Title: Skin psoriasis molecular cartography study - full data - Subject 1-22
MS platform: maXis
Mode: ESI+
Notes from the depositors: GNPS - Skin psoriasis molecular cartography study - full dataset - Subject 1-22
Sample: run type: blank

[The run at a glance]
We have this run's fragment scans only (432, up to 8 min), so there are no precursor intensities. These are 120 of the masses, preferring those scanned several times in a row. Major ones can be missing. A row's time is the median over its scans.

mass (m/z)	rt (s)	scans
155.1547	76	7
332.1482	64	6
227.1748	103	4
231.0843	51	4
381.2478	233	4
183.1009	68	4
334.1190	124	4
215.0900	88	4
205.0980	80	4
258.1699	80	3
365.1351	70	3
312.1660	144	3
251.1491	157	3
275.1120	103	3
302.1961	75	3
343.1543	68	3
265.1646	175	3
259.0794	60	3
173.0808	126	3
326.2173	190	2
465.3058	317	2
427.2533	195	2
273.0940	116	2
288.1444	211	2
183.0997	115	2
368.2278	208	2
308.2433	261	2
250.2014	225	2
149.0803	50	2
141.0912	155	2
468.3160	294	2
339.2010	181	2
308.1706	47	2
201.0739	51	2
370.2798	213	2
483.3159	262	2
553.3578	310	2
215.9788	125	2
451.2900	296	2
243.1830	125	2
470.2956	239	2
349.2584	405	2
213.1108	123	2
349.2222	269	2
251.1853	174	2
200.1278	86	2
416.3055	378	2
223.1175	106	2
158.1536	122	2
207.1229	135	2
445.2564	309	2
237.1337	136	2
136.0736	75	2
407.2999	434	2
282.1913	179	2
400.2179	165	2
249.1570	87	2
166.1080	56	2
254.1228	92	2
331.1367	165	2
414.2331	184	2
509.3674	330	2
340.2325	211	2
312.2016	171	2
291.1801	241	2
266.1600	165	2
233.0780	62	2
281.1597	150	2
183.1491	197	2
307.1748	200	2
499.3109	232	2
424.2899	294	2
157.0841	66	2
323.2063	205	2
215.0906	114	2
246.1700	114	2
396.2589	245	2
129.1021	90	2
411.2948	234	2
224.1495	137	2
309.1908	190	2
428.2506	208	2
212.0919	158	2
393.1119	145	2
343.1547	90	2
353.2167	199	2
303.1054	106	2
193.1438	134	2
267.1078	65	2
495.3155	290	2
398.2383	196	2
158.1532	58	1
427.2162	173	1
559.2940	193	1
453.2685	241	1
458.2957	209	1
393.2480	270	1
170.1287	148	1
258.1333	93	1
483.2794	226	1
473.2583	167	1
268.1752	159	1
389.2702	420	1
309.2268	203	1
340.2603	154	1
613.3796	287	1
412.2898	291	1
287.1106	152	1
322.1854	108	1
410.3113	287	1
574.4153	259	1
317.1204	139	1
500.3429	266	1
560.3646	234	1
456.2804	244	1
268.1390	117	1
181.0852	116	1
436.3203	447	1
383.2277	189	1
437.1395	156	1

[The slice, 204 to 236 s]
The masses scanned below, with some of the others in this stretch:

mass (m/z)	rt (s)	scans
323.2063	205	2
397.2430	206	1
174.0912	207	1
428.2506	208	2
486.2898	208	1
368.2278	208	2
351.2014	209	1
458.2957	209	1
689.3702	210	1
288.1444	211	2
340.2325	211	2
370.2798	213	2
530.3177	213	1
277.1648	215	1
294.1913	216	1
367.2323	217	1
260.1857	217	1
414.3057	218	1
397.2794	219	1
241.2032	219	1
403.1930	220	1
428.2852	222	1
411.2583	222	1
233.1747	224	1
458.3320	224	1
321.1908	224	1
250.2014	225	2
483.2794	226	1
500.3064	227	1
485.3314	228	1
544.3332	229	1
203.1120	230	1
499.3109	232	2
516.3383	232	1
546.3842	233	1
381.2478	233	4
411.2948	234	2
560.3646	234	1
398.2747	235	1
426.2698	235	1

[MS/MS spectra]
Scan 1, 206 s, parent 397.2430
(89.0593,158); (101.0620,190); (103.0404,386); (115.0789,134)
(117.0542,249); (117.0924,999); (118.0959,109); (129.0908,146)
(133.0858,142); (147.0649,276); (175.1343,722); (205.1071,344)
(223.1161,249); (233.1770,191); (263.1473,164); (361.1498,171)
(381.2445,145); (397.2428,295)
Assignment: Low-mass fragments fit 117.0542 C5H9O3+, 89.0593 C4H9O2+. Often a marker: 89.0593 (polyethylene glycol unit); isomers are possible.

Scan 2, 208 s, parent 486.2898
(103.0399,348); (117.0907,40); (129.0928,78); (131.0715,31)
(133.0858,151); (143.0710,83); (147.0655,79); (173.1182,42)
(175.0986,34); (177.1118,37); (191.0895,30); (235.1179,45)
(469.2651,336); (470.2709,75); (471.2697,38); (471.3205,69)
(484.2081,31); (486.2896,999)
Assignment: Tentatively C=CCOCCOCCOCCOCCOCCOCCOCCOCCOCC(=O)O or a related isomer (C21H40O11, [M+NH4]+). Likely class: Carboxylic acids and derivatives.
Annotated peaks:
  m/z 103.0399 C4H7O3+
  m/z 117.0907 C6H13O2+
  m/z 133.0858 C6H13O3+
  m/z 143.0710 C7H11O3+
  m/z 147.0655 C6H11O4+
  m/z 173.1182 C9H17O3+
  m/z 177.1118 C8H17O4+
  m/z 235.1179 C10H19O6+
  m/z 469.2651 C21H41O11+ loss of NH3
  m/z 486.2896 precursor
Possible structures for C21H40O11 [M+NH4]+ (probability):
  C=CCOCCOCCOCCOCCOCCOCCOCCOCCOCC(=O)O (37%)
  something else (63%)

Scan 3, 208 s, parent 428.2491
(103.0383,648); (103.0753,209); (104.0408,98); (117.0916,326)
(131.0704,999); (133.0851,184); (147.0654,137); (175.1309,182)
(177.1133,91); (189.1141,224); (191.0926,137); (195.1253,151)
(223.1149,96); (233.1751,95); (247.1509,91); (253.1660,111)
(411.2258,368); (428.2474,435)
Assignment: Low-mass fragments fit 117.0916 C6H13O2+, 103.0383 C4H7O3+.

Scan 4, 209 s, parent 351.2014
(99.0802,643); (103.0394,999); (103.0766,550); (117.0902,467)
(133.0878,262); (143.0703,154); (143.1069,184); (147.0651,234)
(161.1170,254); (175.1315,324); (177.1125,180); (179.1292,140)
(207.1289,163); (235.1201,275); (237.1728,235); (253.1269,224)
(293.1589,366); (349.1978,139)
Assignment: Ion formula probably C16H31O8+. Another ion of the same compound would help confirm this.
Annotated peaks:
  m/z 99.0802 C6H11O+
  m/z 103.0394 C4H7O3+
  m/z 117.0902 C6H13O2+
  m/z 143.0703 C7H11O3+
  m/z 143.1069 C8H15O2+
  m/z 147.0651 C6H11O4+
  m/z 161.1170 C8H17O3+ loss of C8H14O5
  m/z 175.1315 C9H19O3+ loss of C7H12O5
  m/z 177.1125 C8H17O4+ loss of C8H14O4
  m/z 253.1269 C10H21O7+ loss of C6H10O
  m/z 293.1589 C13H25O7+ loss of C3H6O

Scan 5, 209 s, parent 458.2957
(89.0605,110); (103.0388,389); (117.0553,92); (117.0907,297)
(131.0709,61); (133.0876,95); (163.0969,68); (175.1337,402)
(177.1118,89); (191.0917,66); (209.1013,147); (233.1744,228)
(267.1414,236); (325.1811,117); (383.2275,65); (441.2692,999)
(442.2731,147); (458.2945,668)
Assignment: Likely formula C20H40O10 ([M+NH4]+, ion C20H44NO10+).
Annotated peaks:
  m/z 89.0605 C4H9O2+
  m/z 103.0388 C4H7O3+
  m/z 117.0553 C5H9O3+
  m/z 117.0907 C6H13O2+
  m/z 131.0709 C6H11O3+
  m/z 163.0969 C7H15O4+
  m/z 175.1337 C9H19O3+
  m/z 177.1118 C8H17O4+
  m/z 191.0917 C8H15O5+
  m/z 209.1013 C8H17O6+
  m/z 233.1744 C12H25O4+
  m/z 383.2275 C17H35O9+ loss of C3H9NO
  m/z 441.2692 C20H41O10+ loss of NH3
  m/z 458.2945 precursor

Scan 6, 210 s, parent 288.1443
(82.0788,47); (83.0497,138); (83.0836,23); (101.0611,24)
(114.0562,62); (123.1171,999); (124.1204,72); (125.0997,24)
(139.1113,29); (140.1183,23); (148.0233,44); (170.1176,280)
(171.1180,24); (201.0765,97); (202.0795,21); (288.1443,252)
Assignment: Ion formula probably C13H22NO6+.
Annotated peaks:
  m/z 83.0497 C5H7O+
  m/z 123.1171 C9H15+ loss of C4H7NO6
  m/z 148.0233 C4H6NO5+ loss of C9H16O
  m/z 170.1176 C9H16NO2+ loss of C4H6O4
  m/z 201.0765 C9H13O5+ loss of C4H9NO
  m/z 288.1443 precursor

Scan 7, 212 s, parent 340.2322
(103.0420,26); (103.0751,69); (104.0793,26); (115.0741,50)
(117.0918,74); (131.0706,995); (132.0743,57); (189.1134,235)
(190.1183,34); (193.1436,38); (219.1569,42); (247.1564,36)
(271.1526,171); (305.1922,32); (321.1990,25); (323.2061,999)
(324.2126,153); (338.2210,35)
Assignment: Likely formula C15H30O7 ([M+NH4]+, ion C15H34NO7+).
Annotated peaks:
  m/z 103.0751 C5H11O2+
  m/z 115.0741 C6H11O2+
  m/z 117.0918 C6H13O2+
  m/z 131.0706 C6H11O3+
  m/z 323.2061 C15H31O7+ loss of NH3
Possible structures for C15H30O7 [M+NH4]+ (probability):
  CC(O)COC(C)COC(C)COC(C)COC(C)C(=O)O (in silico) (19%)
  something else (81%)

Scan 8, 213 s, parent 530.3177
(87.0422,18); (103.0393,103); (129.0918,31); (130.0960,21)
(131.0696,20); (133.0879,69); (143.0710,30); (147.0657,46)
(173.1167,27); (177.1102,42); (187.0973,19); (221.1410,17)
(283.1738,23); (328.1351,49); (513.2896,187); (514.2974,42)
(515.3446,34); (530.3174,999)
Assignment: Losses from the precursor: NH3 to 513.2896. Low-mass fragments fit 129.0918 C7H13O2+, 103.0393 C4H7O3+.

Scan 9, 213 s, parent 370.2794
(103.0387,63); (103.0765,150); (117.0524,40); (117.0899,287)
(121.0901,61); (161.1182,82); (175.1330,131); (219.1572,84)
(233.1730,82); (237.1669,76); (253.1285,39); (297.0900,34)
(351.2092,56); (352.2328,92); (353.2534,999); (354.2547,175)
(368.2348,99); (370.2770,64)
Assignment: Losses from the precursor: NH3 to 353.2534. Low-mass fragments fit 103.0765 C5H11O2+, 103.0387 C4H7O3+.

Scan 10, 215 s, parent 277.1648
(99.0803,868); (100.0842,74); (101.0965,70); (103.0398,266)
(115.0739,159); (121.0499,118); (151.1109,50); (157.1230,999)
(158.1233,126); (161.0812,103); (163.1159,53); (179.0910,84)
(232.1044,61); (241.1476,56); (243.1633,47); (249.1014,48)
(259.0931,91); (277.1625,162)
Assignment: Likely formula C13H24O6 ([M+H]+, ion C13H25O6+).
Annotated peaks:
  m/z 99.0803 C6H11O+ loss of C7H14O5
  m/z 101.0965 C6H13O+ loss of C7H12O5
  m/z 103.0398 C4H7O3+ loss of C9H18O3
  m/z 121.0499 C4H9O4+ loss of C9H16O2
  m/z 151.1109 C10H15O+
  m/z 157.1230 C9H17O2+ loss of C4H8O4
  m/z 161.0812 C7H13O4+ loss of C6H12O2
  m/z 179.0910 C7H15O5+ loss of C6H10O
  m/z 277.1625 precursor

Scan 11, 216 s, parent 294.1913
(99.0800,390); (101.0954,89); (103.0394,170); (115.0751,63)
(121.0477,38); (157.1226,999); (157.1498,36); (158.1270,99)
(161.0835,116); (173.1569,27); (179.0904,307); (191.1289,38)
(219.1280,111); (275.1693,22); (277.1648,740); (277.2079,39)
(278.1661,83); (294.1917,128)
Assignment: Comes out with scan 10, and together they fit one molecule, C13H24O6, as [M+H]+ there and [M+NH4]+ here. That would make the ion C13H28NO6+.
Annotated peaks:
  m/z 99.0800 C6H11O+ loss of C7H17NO5
  m/z 101.0954 C6H13O+ loss of C7H15NO5
  m/z 103.0394 C4H7O3+ loss of C9H21NO3
  m/z 115.0751 C6H11O2+ loss of C7H17NO4
  m/z 157.1226 C9H17O2+ loss of C4H11NO4
  m/z 161.0835 C10H11NO+•
  m/z 179.0904 C7H15O5+ loss of C6H13NO
  m/z 277.1648 C13H25O6+ loss of NH3
  m/z 294.1917 precursor

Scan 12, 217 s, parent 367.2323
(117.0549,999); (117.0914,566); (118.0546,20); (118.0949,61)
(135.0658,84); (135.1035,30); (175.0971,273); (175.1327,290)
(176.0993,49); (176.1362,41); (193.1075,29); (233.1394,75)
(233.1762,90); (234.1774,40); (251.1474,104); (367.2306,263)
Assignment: Likely formula C17H34O8 ([M+H]+, ion C17H35O8+).
Annotated peaks:
  m/z 117.0549 C5H9O3+
  m/z 117.0914 C6H13O2+
  m/z 135.0658 C5H11O4+
  m/z 175.0971 C8H15O4+ loss of C9H20O4
  m/z 175.1327 C9H19O3+ loss of C8H16O5
  m/z 233.1394 C11H21O5+ loss of C6H14O3
  m/z 233.1762 C12H25O4+ loss of C5H10O4
  m/z 251.1474 C11H23O6+ loss of C6H12O2
  m/z 367.2306 precursor
Possible structures for C17H34O8 [M+H]+ (probability):
  CC(CO)OCC(C)OCC(C)OCC(C)OCC(C)OCC(=O)O (in silico) (9%)
  CC(O)COC(C)COC(C)COC(C)COC(C)COCC(=O)O (in silico) (7%)
  something else (84%)

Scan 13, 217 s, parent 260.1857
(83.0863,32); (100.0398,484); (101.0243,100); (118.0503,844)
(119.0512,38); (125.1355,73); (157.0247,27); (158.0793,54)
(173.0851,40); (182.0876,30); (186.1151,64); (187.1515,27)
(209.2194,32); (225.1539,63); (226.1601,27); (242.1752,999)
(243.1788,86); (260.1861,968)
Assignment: The ion is C13H26NO4+.
Annotated peaks:
  m/z 100.0398 C4H6NO2+ loss of C9H20O2
  m/z 101.0243 C4H5O3+ loss of C9H21NO
  m/z 118.0503 C4H8NO3+ loss of C9H18O
  m/z 242.1752 C13H24NO3+ loss of H2O
  m/z 260.1861 precursor

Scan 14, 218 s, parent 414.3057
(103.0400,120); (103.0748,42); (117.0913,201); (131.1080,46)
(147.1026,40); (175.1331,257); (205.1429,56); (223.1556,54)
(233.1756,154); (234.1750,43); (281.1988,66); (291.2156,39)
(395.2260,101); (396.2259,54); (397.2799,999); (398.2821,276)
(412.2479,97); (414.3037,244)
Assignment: Losses from the precursor: NH3 to 397.2799.

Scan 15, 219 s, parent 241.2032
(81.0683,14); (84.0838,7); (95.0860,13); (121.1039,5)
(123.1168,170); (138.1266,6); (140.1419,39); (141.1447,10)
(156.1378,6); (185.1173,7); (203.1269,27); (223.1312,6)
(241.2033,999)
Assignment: No confident match or formula.

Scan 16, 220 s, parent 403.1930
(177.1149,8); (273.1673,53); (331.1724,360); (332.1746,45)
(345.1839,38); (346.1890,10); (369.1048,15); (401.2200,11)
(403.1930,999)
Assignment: Likely formula C17H32O9 ([M+Na]+, ion C17H32NaO9+). Likely class: Carboxylic acids and derivatives.
Possible structures for C17H32O9 [M+Na]+ (probability):
  C=CCOCCOCCOCCOCCOCCOCCOCC(=O)O (21%)
  C=COCCOCCOCCOCCOCCOCCOCCC(=O)O (13%)
  C=CC(=O)OCCOCCOCCOCCOCCOCCOCCO (4%)
  something else (62%)

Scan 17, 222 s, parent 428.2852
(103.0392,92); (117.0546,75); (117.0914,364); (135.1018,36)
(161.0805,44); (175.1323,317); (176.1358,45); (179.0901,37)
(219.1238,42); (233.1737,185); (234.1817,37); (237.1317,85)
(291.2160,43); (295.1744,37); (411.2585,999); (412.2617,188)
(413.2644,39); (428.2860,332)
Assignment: Likely formula C19H38O9 ([M+NH4]+, ion C19H42NO9+).
Annotated peaks:
  m/z 103.0392 C4H7O3+
  m/z 117.0546 C5H9O3+
  m/z 117.0914 C6H13O2+
  m/z 161.0805 C7H13O4+
  m/z 175.1323 C9H19O3+
  m/z 219.1238 C10H19O5+
  m/z 233.1737 C12H25O4+ loss of C7H17NO5
  m/z 237.1317 C10H21O6+ loss of C9H21NO3
  m/z 291.2160 C15H31O5+ loss of C4H11NO4
  m/z 411.2585 C19H39O9+ loss of NH3
  m/z 428.2860 precursor

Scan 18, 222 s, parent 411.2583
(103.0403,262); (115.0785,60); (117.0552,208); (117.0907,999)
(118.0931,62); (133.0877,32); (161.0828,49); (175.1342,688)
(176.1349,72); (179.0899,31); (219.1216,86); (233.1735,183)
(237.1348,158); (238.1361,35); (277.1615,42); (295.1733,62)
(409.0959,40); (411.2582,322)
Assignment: Appears at about the same time as scan 17, and together they fit one molecule, C19H38O9, as [M+NH4]+ there and [M+H]+ here. That would make the ion C19H39O9+.
Annotated peaks:
  m/z 117.0552 C5H9O3+
  m/z 117.0907 C6H13O2+
  m/z 219.1216 C10H19O5+ loss of C9H20O4
  m/z 233.1735 C12H25O4+ loss of C7H14O5
  m/z 237.1348 C10H21O6+ loss of C9H18O3
  m/z 295.1733 C13H27O7+ loss of C6H12O2
  m/z 411.2582 precursor

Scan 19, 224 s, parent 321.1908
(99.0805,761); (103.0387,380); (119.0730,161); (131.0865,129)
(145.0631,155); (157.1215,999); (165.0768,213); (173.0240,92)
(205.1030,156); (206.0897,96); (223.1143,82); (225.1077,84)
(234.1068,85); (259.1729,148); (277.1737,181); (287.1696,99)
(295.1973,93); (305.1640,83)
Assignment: Low-mass fragments fit 131.0865 C10H11+, 103.0387 C4H7O3+. Ranked ion formulas (unconfirmed): C15H29O7+ 0.47.

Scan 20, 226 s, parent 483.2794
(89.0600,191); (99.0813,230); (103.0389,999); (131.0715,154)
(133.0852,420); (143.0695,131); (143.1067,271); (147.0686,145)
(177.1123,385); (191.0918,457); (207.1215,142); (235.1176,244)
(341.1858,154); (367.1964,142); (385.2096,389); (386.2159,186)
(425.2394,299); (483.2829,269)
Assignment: Likely formula C22H42O11 ([M+H]+, ion C22H43O11+).
Annotated peaks:
  m/z 89.0600 C4H9O2+
  m/z 99.0813 C6H11O+
  m/z 103.0389 C4H7O3+
  m/z 133.0852 C6H13O3+
  m/z 143.0695 C7H11O3+
  m/z 143.1067 C8H15O2+
  m/z 177.1123 C8H17O4+
  m/z 191.0918 C8H15O5+
  m/z 207.1215 C9H19O5+
  m/z 235.1176 C10H19O6+
  m/z 367.1964 C16H31O9+ loss of C6H12O2
  m/z 425.2394 C19H37O10+ loss of C3H6O
  m/z 483.2829 precursor

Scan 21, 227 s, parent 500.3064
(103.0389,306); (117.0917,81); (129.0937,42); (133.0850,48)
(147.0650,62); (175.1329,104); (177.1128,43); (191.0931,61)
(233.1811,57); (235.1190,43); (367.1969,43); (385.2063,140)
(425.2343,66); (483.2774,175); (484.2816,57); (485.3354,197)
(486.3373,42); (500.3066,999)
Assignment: Comes out with scan 20, and together they fit one molecule, C22H42O11, as [M+H]+ there and [M+NH4]+ here. The ion is then C22H46NO11+.
Annotated peaks:
  m/z 103.0389 C4H7O3+
  m/z 117.0917 C6H13O2+
  m/z 133.0850 C6H13O3+
  m/z 147.0650 C6H11O4+
  m/z 175.1329 C9H19O3+
  m/z 177.1128 C8H17O4+
  m/z 191.0931 C11H13NO2+•
  m/z 235.1190 C10H19O6+
  m/z 367.1969 C16H31O9+ loss of C6H15NO2
  m/z 385.2063 C16H33O10+ loss of C6H13NO
  m/z 483.2774 C22H43O11+ loss of NH3
  m/z 500.3066 precursor

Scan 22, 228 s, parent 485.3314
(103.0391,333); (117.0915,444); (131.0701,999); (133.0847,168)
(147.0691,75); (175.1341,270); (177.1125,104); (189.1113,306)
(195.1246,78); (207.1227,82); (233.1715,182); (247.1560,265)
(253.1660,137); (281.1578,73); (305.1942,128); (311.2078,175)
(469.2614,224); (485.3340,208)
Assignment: Low-mass fragments fit 117.0915 C6H13O2+, 103.0391 C4H7O3+.

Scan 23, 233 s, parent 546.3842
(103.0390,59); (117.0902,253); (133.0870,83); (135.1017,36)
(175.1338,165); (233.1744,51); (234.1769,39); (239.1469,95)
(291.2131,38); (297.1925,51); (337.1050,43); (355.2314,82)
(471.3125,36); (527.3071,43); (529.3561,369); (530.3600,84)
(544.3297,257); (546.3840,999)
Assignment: Losses from the precursor: NH3 to 529.3561. Low-mass fragments fit 135.1017 C6H15O3+, 103.0390 C4H7O3+.

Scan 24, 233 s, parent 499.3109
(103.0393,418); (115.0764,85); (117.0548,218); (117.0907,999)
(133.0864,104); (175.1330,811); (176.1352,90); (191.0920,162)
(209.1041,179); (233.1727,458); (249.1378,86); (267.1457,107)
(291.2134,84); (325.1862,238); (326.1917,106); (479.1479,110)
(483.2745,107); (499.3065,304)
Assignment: Likely formula C23H46O11 ([M+H]+, ion C23H47O11+).
Annotated peaks:
  m/z 103.0393 C4H7O3+
  m/z 115.0764 C6H11O2+
  m/z 117.0548 C5H9O3+
  m/z 117.0907 C6H13O2+
  m/z 133.0864 C6H13O3+
  m/z 175.1330 C9H19O3+
  m/z 191.0920 C8H15O5+
  m/z 233.1727 C12H25O4+
  m/z 325.1862 C14H29O8+ loss of C9H18O3
  m/z 499.3065 precursor

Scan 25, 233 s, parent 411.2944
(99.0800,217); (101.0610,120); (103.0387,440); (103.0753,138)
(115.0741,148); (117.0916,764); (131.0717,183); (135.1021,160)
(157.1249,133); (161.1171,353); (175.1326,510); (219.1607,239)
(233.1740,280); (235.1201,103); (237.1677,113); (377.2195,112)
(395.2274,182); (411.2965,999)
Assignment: Likely formula C20H42O8 ([M+H]+, ion C20H43O8+).
Annotated peaks:
  m/z 99.0800 C6H11O+
  m/z 103.0387 C4H7O3+
  m/z 103.0753 C5H11O2+
  m/z 115.0741 C6H11O2+
  m/z 117.0916 C6H13O2+
  m/z 135.1021 C6H15O3+
  m/z 161.1171 C8H17O3+
  m/z 175.1326 C9H19O3+
  m/z 233.1740 C12H25O4+ loss of C8H18O4
  m/z 237.1677 C11H25O5+ loss of C9H18O3
  m/z 411.2965 precursor

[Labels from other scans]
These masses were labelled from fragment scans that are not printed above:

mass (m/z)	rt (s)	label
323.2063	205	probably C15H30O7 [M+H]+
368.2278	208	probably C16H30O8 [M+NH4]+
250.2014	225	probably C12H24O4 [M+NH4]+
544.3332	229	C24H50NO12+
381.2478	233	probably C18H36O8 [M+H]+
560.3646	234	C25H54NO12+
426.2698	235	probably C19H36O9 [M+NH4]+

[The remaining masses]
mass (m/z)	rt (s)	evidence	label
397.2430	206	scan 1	no label
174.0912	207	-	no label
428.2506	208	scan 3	no label
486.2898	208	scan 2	tentatively C=CCOCCOCCOCCOCCOCCOCCOCCOCCOCC(=O)O or an isomer, C21H40O11 [M+NH4]+, usually a lab contaminant
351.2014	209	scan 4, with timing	probably [M+H]+ of the molecule that gives 368.2278 (C16H30O8)
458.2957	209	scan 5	probably C20H40O10 [M+NH4]+
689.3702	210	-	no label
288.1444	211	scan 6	tentatively C13H22NO6+
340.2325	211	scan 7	probably C15H30O7 [M+NH4]+
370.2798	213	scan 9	no label
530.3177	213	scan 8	no label
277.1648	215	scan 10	probably C13H24O6 [M+H]+
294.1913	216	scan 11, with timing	probably [M+NH4]+ of the molecule that gives 277.1648 (C13H24O6)
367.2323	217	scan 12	probably C17H34O8 [M+H]+
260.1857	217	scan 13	C13H26NO4+
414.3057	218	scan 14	no label
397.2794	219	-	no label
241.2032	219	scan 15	no label
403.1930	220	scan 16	probably C17H32O9 [M+Na]+
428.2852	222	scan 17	probably C19H38O9 [M+NH4]+
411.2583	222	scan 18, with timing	probably [M+H]+ of the molecule that gives 428.2852 (C19H38O9)
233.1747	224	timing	probably [M+H]+ of the molecule that gives 250.2014 (C12H24O4)
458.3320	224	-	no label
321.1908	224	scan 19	no label
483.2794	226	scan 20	probably C22H42O11 [M+H]+
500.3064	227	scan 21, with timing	probably [M+NH4]+ of the molecule that gives 483.2794 (C22H42O11)
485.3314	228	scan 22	no label
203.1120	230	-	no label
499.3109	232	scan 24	probably C23H46O11 [M+H]+
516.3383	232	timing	probably [M+NH4]+ of the molecule that gives 499.3109 (C23H46O11)
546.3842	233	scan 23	no label
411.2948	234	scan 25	probably C20H42O8 [M+H]+
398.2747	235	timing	probably [M+NH4]+ of the molecule that gives 381.2478 (C18H36O8)

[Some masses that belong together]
- At 208 s, 2 masses probably come from one molecule, C16H30O8: 368.2278 [M+NH4]+ and 351.2014 [M+H]+.
- At 215 s, 2 masses probably come from one molecule, C13H24O6: 277.1648 [M+H]+ and 294.1913 [M+NH4]+.
- At 222 s, 2 masses probably come from one molecule, C19H38O9: 428.2852 [M+NH4]+ and 411.2583 [M+H]+.
- At 225 s, 2 masses probably come from one molecule, C12H24O4: 250.2014 [M+NH4]+ and 233.1747 [M+H]+.
- At 226 s, 2 masses probably come from one molecule, C22H42O11: 483.2794 [M+H]+ and 500.3064 [M+NH4]+.
- At 232 s, 2 masses probably come from one molecule, C23H46O11: 499.3109 [M+H]+ and 516.3383 [M+NH4]+.
- At 233 s, 2 masses probably come from one molecule, C18H36O8: 381.2478 [M+H]+ and 398.2747 [M+NH4]+.